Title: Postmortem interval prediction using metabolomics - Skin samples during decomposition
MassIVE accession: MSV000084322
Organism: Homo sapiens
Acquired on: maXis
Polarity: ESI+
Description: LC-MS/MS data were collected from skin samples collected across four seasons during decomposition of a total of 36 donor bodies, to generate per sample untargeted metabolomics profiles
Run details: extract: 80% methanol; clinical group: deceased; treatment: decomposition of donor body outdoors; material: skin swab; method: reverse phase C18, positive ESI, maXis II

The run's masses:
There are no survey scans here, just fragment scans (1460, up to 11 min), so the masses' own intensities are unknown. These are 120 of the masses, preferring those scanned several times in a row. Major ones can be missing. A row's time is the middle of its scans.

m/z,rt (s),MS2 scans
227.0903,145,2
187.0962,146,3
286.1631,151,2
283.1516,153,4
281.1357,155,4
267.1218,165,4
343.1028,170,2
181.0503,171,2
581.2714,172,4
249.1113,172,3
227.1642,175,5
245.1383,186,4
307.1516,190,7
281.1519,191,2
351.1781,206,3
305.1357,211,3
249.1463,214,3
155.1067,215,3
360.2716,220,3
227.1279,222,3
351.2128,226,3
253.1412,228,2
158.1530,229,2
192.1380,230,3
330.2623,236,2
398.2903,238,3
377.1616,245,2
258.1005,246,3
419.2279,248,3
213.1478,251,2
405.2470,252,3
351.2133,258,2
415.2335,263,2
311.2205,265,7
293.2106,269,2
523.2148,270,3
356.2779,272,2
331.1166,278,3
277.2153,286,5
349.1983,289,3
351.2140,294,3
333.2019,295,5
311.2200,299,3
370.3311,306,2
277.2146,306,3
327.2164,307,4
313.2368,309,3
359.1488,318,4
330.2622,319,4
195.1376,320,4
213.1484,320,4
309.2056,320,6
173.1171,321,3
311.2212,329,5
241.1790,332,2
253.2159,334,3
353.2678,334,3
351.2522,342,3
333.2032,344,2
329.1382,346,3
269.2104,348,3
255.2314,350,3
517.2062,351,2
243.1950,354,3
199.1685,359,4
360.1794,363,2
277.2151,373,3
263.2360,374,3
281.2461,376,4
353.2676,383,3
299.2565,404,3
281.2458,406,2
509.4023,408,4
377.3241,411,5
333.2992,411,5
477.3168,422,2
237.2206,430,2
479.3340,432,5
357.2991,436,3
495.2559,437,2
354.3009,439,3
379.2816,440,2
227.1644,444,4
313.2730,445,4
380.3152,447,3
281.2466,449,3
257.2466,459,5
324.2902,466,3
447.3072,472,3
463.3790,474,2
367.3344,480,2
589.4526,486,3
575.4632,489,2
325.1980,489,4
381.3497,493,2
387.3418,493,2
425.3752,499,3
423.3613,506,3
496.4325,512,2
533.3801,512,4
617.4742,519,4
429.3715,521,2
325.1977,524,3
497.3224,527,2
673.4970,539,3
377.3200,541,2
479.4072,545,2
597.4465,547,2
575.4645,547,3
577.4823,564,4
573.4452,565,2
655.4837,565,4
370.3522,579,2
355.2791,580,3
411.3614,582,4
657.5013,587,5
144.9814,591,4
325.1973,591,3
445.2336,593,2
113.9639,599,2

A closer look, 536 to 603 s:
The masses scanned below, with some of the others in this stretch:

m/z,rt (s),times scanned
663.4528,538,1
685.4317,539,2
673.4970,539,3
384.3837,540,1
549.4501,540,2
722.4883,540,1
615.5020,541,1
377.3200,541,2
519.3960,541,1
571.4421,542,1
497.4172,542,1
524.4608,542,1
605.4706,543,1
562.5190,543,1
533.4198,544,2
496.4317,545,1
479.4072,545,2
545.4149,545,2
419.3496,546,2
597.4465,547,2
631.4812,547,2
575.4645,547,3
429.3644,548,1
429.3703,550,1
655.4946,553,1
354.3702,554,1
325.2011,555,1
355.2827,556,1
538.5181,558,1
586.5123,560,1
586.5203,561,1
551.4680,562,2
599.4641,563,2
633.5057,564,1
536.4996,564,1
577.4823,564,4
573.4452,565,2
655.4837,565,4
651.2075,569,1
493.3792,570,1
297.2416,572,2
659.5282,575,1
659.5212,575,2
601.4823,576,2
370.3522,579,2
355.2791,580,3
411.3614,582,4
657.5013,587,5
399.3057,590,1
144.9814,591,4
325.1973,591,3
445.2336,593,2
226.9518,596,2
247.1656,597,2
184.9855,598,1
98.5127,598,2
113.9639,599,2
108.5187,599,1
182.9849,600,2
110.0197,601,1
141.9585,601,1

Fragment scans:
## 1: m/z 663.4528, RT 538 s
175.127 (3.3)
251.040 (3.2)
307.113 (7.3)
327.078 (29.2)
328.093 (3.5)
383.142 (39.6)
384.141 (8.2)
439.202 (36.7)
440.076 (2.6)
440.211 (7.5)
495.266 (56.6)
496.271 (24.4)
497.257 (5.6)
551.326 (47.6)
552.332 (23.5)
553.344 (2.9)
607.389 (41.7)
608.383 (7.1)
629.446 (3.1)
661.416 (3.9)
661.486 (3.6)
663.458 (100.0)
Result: Formula C42H63O4P, ion [M+H]+. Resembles Tris(2,4-di-tert-butylphenyl)phosphate (c1(C(C)(C)C)ccc(OP(=O)(Oc2ccc(C(C)(C)C)cc2C(C)(C)C)Oc2ccc(C(C)(C)C)cc2C(C)(C)C)c(C(C)(C)C)c1) but not peak for peak; possibly an isomer. Class: Organic acids and derivatives / Organic phosphoric acids and derivatives.
Peaks:
  383.142: C22H24O4P+
  439.202: C26H32O4P+
  495.266: C30H40O4P+
  551.326: C34H48O4P+
  607.389: C38H56O4P+ (loss of C4H8)
  663.458: C42H64O4P+ (precursor)

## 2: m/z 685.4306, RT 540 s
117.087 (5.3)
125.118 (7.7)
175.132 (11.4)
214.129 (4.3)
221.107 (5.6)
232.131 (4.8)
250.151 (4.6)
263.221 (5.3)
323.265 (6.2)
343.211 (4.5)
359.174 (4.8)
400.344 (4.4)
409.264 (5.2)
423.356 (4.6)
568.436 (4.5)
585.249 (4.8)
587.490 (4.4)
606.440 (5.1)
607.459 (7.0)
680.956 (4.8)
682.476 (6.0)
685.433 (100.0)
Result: Elutes with scan 1, and the two masses fit one molecule, C42H63O4P, as [M+H]+ there and [M+Na]+ here. The ion is then C42H63NaO4P+.

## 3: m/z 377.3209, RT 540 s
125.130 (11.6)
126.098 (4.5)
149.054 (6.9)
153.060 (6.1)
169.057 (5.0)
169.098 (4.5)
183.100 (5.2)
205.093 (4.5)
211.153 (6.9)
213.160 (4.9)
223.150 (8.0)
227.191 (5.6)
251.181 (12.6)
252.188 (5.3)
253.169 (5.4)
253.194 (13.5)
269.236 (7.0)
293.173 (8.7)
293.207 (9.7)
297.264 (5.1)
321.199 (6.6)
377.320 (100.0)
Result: Best ion formula, uncertain: C28H41+. A better scan would help confirm this.

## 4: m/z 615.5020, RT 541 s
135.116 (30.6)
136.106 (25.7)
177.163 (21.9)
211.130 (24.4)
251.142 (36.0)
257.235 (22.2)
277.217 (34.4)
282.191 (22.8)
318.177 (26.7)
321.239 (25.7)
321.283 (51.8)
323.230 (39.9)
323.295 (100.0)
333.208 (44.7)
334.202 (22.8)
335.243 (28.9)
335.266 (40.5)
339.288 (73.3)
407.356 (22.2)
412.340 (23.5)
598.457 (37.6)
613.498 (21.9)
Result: Best ion formula, uncertain: C39H67O5+. A better scan would help confirm this.

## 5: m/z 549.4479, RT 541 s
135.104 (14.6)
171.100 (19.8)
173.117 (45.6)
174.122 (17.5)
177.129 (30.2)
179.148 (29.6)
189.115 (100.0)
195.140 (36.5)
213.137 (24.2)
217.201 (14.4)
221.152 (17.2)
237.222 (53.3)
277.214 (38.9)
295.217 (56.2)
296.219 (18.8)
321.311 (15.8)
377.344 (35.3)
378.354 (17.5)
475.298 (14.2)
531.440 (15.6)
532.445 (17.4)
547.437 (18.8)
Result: Best ion formula, uncertain: C32H62NaO5+. This ion alone may not settle the call.

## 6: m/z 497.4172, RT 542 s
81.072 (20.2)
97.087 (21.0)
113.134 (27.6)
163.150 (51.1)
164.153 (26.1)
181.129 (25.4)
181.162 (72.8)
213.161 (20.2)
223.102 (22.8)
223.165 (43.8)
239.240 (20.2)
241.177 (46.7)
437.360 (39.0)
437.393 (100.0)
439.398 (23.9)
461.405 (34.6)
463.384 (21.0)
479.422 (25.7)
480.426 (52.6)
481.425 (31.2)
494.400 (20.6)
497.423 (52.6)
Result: Best ion formula, uncertain: C30H57O5+. This ion alone may not settle the call. Much of the strong signal is not assigned to this ion.

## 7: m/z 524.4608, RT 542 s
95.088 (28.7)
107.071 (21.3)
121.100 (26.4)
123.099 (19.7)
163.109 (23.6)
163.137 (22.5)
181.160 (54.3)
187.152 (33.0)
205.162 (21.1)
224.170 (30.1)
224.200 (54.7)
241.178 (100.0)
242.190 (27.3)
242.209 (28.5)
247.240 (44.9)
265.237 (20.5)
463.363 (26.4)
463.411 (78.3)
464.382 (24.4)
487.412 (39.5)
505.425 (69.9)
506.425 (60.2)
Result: A weak lead: Cer 32:2;O3, C32H61NO4, [M+H]+. A better scan would help confirm this. (p = 0.64).
Peaks:
  107.071: C4H11O3+
  121.100: C9H13+
  181.160: C12H21O+
  224.200: C14H26NO+
  241.178: C14H25O3+
  242.190: C17H24N+
  242.209: C14H28NO2+
  247.240: C18H31+
  463.411: C30H55O3+ (loss of C2H7NO)

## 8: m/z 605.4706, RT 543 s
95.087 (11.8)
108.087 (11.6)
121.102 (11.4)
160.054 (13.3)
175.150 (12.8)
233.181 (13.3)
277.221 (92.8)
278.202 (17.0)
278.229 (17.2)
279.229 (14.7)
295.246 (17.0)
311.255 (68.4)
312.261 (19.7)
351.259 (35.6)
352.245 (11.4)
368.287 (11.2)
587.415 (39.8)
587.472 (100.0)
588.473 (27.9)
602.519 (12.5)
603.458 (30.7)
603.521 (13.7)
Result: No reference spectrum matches. Formula: undetermined. Small ions: 121.102 C9H13+, 95.087 C7H11+.

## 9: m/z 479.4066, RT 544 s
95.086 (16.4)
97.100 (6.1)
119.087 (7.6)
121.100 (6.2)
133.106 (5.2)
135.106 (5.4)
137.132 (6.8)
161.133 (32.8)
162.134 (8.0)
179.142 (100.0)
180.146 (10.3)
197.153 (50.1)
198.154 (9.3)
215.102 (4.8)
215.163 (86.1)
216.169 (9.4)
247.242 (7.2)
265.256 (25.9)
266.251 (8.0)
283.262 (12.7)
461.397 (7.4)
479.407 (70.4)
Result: Likely formula C30H54O4 ([M+H]+, ion C30H55O4+). (p = 0.83).
Candidates for C30H54O4 [M+H]+, with the chance of each:
  CCCCCCCCC=CCCCCCCCC(=O)OCCCCCCCCC1CCC(=O)O1 (in silico), p=0.06
  CCCCCCCCC=CCCCCCCCC(=O)OC(CCCCCC)CC1CCC(=O)O1 (in silico), p=0.04
  CCCCCCCCC=CCCCCCCCC(=O)OC1CC(=O)OC(CCCCCCC)C1 (in silico), p=0.03
  something else, p=0.87
Peaks:
  95.086: C7H11+
  97.100: C7H13+
  119.087: C9H11+
  121.100: C9H13+
  137.132: C10H17+
  161.133: C12H17+
  179.142: C12H19O+
  197.153: C12H21O2+
  215.163: C12H23O3+
  247.242: C18H31+
  283.262: C18H35O2+
  461.397: C30H53O3+ (loss of H2O)
  479.407: C30H55O4+ (precursor)

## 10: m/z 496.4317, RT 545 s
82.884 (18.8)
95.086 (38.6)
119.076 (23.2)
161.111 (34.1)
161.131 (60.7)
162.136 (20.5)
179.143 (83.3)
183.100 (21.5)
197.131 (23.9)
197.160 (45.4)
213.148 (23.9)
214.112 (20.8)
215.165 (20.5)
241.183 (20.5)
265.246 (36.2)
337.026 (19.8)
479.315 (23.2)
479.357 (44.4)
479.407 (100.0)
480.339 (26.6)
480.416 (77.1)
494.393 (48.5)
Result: Appears at about the same time as scan 9, and together they fit one molecule, C30H54O4, as [M+H]+ there and [M+NH4]+ here. So this ion is probably C30H58NO4+.

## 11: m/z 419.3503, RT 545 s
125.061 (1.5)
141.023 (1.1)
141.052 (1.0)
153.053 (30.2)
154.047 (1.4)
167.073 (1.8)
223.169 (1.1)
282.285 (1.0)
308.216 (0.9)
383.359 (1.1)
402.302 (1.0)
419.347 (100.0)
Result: Best ion formula, uncertain: C27H47O3+. A better scan would help confirm this. (p = 0.73).
Peaks:
  125.061: C7H9O2+
  153.053: C8H9O3+
  419.347: C27H47O3+ (precursor)

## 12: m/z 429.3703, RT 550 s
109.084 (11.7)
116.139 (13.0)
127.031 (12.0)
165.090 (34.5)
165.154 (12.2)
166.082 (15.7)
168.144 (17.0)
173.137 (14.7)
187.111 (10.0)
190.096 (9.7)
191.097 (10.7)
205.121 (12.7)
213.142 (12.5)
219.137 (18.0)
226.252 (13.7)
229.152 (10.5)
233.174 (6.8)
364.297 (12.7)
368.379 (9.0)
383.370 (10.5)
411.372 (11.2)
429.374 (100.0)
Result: Best ion formula, uncertain: C29H49O2+.

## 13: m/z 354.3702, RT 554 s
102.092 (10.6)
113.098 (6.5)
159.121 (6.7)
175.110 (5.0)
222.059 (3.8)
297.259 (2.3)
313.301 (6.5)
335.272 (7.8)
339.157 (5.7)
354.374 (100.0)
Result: Best ion formula, uncertain: C23H48NO+. A better scan would help confirm this.

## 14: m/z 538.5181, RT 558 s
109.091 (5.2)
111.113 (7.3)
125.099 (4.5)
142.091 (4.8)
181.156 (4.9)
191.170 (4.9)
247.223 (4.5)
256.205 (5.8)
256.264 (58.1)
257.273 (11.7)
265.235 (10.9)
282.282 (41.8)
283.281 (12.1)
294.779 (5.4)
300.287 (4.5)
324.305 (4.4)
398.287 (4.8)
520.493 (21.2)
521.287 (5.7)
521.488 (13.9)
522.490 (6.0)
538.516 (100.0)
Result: Probably Cer 34:1;O2, C34H67NO3, as [M+H]+. (p = 0.79).
Peaks:
  256.264: C16H34NO+
  282.282: C18H36NO+
  300.287: C18H38NO2+
  521.488: C34H65O3+ (loss of NH3)
  538.516: C34H68NO3+ (precursor)

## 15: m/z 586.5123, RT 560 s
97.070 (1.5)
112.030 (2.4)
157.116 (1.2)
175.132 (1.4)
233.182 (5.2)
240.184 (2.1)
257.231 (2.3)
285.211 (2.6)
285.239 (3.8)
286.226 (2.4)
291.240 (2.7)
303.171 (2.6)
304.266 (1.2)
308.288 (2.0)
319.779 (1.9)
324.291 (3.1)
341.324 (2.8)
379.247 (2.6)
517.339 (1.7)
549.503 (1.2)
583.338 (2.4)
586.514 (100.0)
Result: Best ion formula, uncertain: C38H68NO3+. A better scan would help confirm this.

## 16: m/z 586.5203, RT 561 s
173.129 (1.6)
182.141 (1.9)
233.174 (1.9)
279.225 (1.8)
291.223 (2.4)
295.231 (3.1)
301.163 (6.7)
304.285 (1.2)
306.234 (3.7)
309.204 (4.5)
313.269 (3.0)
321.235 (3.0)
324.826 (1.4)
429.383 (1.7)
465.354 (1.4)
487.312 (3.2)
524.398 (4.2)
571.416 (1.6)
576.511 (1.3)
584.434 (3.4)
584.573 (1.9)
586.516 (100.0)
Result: Best ion formula, uncertain: C38H68NO3+. A better scan would help confirm this.

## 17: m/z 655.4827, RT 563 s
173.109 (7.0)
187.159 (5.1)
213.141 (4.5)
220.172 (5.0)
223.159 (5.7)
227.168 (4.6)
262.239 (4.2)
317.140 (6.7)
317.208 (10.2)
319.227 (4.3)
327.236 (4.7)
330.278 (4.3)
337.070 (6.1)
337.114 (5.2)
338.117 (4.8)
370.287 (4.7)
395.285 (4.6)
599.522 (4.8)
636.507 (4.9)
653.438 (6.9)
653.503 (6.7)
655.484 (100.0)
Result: Best ion formula, uncertain: C34H68N2NaO8+. This ion alone may not settle the call. (p = 0.68).
Peaks:
  173.109: C11H13N2+
  213.141: C14H17N2+
  220.172: C14H22NO+
  262.239: C14H32NO3+
  395.285: C20H40N2NaO4+
  655.484: C34H68N2NaO8+ (precursor)

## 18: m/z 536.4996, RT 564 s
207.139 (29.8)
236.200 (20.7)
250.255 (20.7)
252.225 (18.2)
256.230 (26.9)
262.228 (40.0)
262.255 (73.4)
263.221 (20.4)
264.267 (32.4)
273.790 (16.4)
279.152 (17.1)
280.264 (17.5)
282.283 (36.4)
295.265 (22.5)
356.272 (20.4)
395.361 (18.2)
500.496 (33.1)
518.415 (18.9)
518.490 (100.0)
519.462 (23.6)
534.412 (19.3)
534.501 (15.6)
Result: Cer 34:2;O2, C34H65NO3, [M+H]+; ceramide by its class-specific fragments.
Peaks:
  207.139: C13H19O2+
  236.200: C15H26NO+
  250.255: C17H32N+
  256.230: C15H30NO2+
  262.255: C18H32N+
  264.267: C18H34N+
  280.264: C18H34NO+
  295.265: C19H35O2+
  518.490: C34H64NO2+ (loss of H2O)

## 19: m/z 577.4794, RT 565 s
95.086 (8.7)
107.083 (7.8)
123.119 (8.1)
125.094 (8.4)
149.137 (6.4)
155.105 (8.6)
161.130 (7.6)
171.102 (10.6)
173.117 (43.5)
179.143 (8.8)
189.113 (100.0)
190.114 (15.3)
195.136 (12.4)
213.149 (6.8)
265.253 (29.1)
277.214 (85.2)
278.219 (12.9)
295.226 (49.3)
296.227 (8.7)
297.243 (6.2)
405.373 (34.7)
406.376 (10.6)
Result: Ion formula C36H65O5+; adduct and structure open. (p = 0.98).
Peaks:
  95.086: C7H11+
  123.119: C9H15+
  171.102: C9H15O3+
  173.117: C9H17O3+
  179.143: C12H19O+
  189.113: C9H17O4+
  213.149: C12H21O3+
  265.253: C18H33O+
  277.214: C18H29O2+
  295.226: C18H31O3+
  297.243: C18H33O3+
  405.373: C27H49O2+

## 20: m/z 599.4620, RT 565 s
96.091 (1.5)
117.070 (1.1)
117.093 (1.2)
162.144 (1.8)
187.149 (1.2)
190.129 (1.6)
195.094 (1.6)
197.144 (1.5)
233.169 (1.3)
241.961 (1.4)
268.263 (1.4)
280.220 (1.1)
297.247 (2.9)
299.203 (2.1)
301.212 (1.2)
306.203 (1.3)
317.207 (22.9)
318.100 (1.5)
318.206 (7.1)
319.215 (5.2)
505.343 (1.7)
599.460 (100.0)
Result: Ion formula C36H64NaO5+; adduct and structure open. This ion alone may not settle the call. (p = 0.96).
Peaks:
  117.070: C9H9+
  117.093: C6H13O2+
  187.149: C14H19+
  299.203: C20H27O2+
  301.212: C18H30NaO2+
  317.207: C18H30NaO3+
  599.460: C36H64NaO5+ (precursor)

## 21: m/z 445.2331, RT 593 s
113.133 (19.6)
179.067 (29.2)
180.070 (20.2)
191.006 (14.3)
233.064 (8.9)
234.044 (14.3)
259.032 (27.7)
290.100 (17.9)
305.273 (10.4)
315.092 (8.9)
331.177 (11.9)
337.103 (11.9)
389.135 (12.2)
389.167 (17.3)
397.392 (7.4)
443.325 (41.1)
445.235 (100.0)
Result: Best ion formula, uncertain: C20H39NaO7P+. A better scan would help confirm this.

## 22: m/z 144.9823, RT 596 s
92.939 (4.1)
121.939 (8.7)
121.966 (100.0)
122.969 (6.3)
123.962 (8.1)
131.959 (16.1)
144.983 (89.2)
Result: Likely inorganic or metal-containing ion. (p = 0.80)

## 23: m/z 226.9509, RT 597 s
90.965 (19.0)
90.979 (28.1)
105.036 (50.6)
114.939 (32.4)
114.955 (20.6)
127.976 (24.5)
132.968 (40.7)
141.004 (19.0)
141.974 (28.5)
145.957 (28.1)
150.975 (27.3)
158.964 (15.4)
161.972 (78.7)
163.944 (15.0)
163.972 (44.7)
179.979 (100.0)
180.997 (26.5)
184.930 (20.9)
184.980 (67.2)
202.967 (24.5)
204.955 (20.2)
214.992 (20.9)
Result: Likely salt cluster ion. A better scan would help confirm this. (p = 0.77)

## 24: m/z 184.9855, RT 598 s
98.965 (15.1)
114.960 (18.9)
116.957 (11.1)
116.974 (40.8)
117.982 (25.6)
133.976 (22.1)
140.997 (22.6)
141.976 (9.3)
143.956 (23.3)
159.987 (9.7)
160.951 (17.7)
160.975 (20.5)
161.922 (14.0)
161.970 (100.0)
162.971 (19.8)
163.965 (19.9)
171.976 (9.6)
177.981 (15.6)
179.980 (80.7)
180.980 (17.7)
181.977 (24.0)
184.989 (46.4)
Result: Likely inorganic or metal-containing ion. A better scan would help confirm this. (p = 0.78)

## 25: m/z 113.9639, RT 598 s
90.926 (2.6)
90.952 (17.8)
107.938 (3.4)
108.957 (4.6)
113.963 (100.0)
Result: Likely inorganic or metal-containing ion. (p = 0.80)

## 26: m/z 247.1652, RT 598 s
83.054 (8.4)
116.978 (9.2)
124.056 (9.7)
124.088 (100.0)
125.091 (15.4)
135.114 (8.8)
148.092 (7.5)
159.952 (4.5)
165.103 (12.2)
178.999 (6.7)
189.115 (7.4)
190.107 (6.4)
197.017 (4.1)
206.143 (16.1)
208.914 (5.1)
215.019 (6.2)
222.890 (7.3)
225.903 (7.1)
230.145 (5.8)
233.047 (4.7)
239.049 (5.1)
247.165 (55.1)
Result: Ion formula C12H19N6+; adduct and structure open. A better scan would help confirm this. (p = 0.97).
Peaks:
  124.088: C6H10N3+
  189.115: C10H13N4+ (loss of C2H6N2)
  190.107: C9H12N5+ (loss of C3H7N)
  247.165: C12H19N6+ (precursor)

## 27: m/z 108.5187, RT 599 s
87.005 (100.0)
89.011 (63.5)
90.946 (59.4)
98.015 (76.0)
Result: Likely inorganic or metal-containing ion. A better scan would help confirm this. (p = 0.75)

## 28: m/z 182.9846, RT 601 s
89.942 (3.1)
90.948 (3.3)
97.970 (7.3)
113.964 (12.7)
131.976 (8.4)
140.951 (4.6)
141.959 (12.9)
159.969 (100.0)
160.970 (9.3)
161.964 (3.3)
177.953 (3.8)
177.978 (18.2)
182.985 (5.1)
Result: Likely inorganic or metal-containing ion. (p = 0.80)

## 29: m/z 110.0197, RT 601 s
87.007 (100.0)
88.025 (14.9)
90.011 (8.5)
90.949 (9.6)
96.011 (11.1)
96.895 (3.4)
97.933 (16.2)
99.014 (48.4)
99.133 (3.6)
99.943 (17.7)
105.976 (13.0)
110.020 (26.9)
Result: Likely inorganic or metal-containing ion. A better scan would help confirm this. (p = 0.80)

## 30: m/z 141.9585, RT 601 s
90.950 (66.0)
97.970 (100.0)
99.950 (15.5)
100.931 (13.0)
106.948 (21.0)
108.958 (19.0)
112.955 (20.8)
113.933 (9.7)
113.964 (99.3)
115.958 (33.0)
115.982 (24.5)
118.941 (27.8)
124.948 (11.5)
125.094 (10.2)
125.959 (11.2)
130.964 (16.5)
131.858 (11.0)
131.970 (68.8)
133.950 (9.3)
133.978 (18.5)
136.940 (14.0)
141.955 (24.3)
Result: Likely inorganic or metal-containing ion. (p = 0.80)

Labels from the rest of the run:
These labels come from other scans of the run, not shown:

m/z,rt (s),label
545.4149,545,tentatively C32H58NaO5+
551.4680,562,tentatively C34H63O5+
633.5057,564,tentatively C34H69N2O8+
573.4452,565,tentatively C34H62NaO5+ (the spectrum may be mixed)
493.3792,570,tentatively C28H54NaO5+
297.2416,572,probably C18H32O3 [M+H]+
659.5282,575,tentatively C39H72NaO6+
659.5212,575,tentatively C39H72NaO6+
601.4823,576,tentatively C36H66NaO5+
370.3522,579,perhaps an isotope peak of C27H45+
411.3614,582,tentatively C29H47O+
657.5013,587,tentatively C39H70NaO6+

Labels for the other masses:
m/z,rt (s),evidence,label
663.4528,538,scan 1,"tentatively Tris(2,4-di-tert-butylphenyl)phosphate or an isomer, C42H63O4P [M+H]+, usually a lab contaminant"
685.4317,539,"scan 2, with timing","probably [M+Na]+ of the molecule that gives 663.4528 (tentatively Tris(2,4-di-tert-butylphenyl)phosphate or an isomer), usually a lab contaminant"
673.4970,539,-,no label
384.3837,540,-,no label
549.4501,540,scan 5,tentatively C32H62NaO5+
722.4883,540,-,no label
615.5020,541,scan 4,tentatively C39H67O5+
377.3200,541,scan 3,tentatively C28H41+
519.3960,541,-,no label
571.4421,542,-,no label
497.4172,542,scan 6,tentatively C30H57O5+ (the spectrum may be mixed)
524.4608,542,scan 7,"tentatively Cer 32:2;O3, C32H61NO4 [M+H]+"
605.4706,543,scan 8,no label
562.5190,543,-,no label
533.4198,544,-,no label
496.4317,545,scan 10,tentatively C30H58NO4+
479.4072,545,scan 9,probably C30H54O4 [M+H]+
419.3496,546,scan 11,tentatively C27H47O3+
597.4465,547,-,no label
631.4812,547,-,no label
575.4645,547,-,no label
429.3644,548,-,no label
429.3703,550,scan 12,tentatively C29H49O2+
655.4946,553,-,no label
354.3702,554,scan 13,tentatively C23H48NO+
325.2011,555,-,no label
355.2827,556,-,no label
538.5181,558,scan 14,"likely Cer 34:1;O2, C34H67NO3 [M+H]+"
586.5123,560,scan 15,tentatively C38H68NO3+
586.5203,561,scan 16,tentatively C38H68NO3+
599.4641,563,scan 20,probably C36H64NaO5+
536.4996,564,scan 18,"Cer 34:2;O2, C34H65NO3 [M+H]+"
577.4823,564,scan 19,C36H65O5+
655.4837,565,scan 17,tentatively C34H68N2NaO8+
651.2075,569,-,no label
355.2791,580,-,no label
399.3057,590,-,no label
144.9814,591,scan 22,probably an inorganic or metal-containing ion
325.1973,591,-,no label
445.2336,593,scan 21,tentatively C20H39NaO7P+
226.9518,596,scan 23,probably a salt cluster ion
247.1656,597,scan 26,probably C12H19N6+
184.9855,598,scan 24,probably an inorganic or metal-containing ion
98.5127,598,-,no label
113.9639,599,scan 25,probably an inorganic or metal-containing ion
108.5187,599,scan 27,probably an inorganic or metal-containing ion
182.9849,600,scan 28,probably an inorganic or metal-containing ion
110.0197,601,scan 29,probably an inorganic or metal-containing ion
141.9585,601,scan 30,probably an inorganic or metal-containing ion

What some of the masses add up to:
- At 538 s, 2 masses probably come from one molecule, tentatively Tris(2,4-di-tert-butylphenyl)phosphate or an isomer (C42H63O4P), usually a lab contaminant: 663.4528 [M+H]+ and 685.4317 [M+Na]+.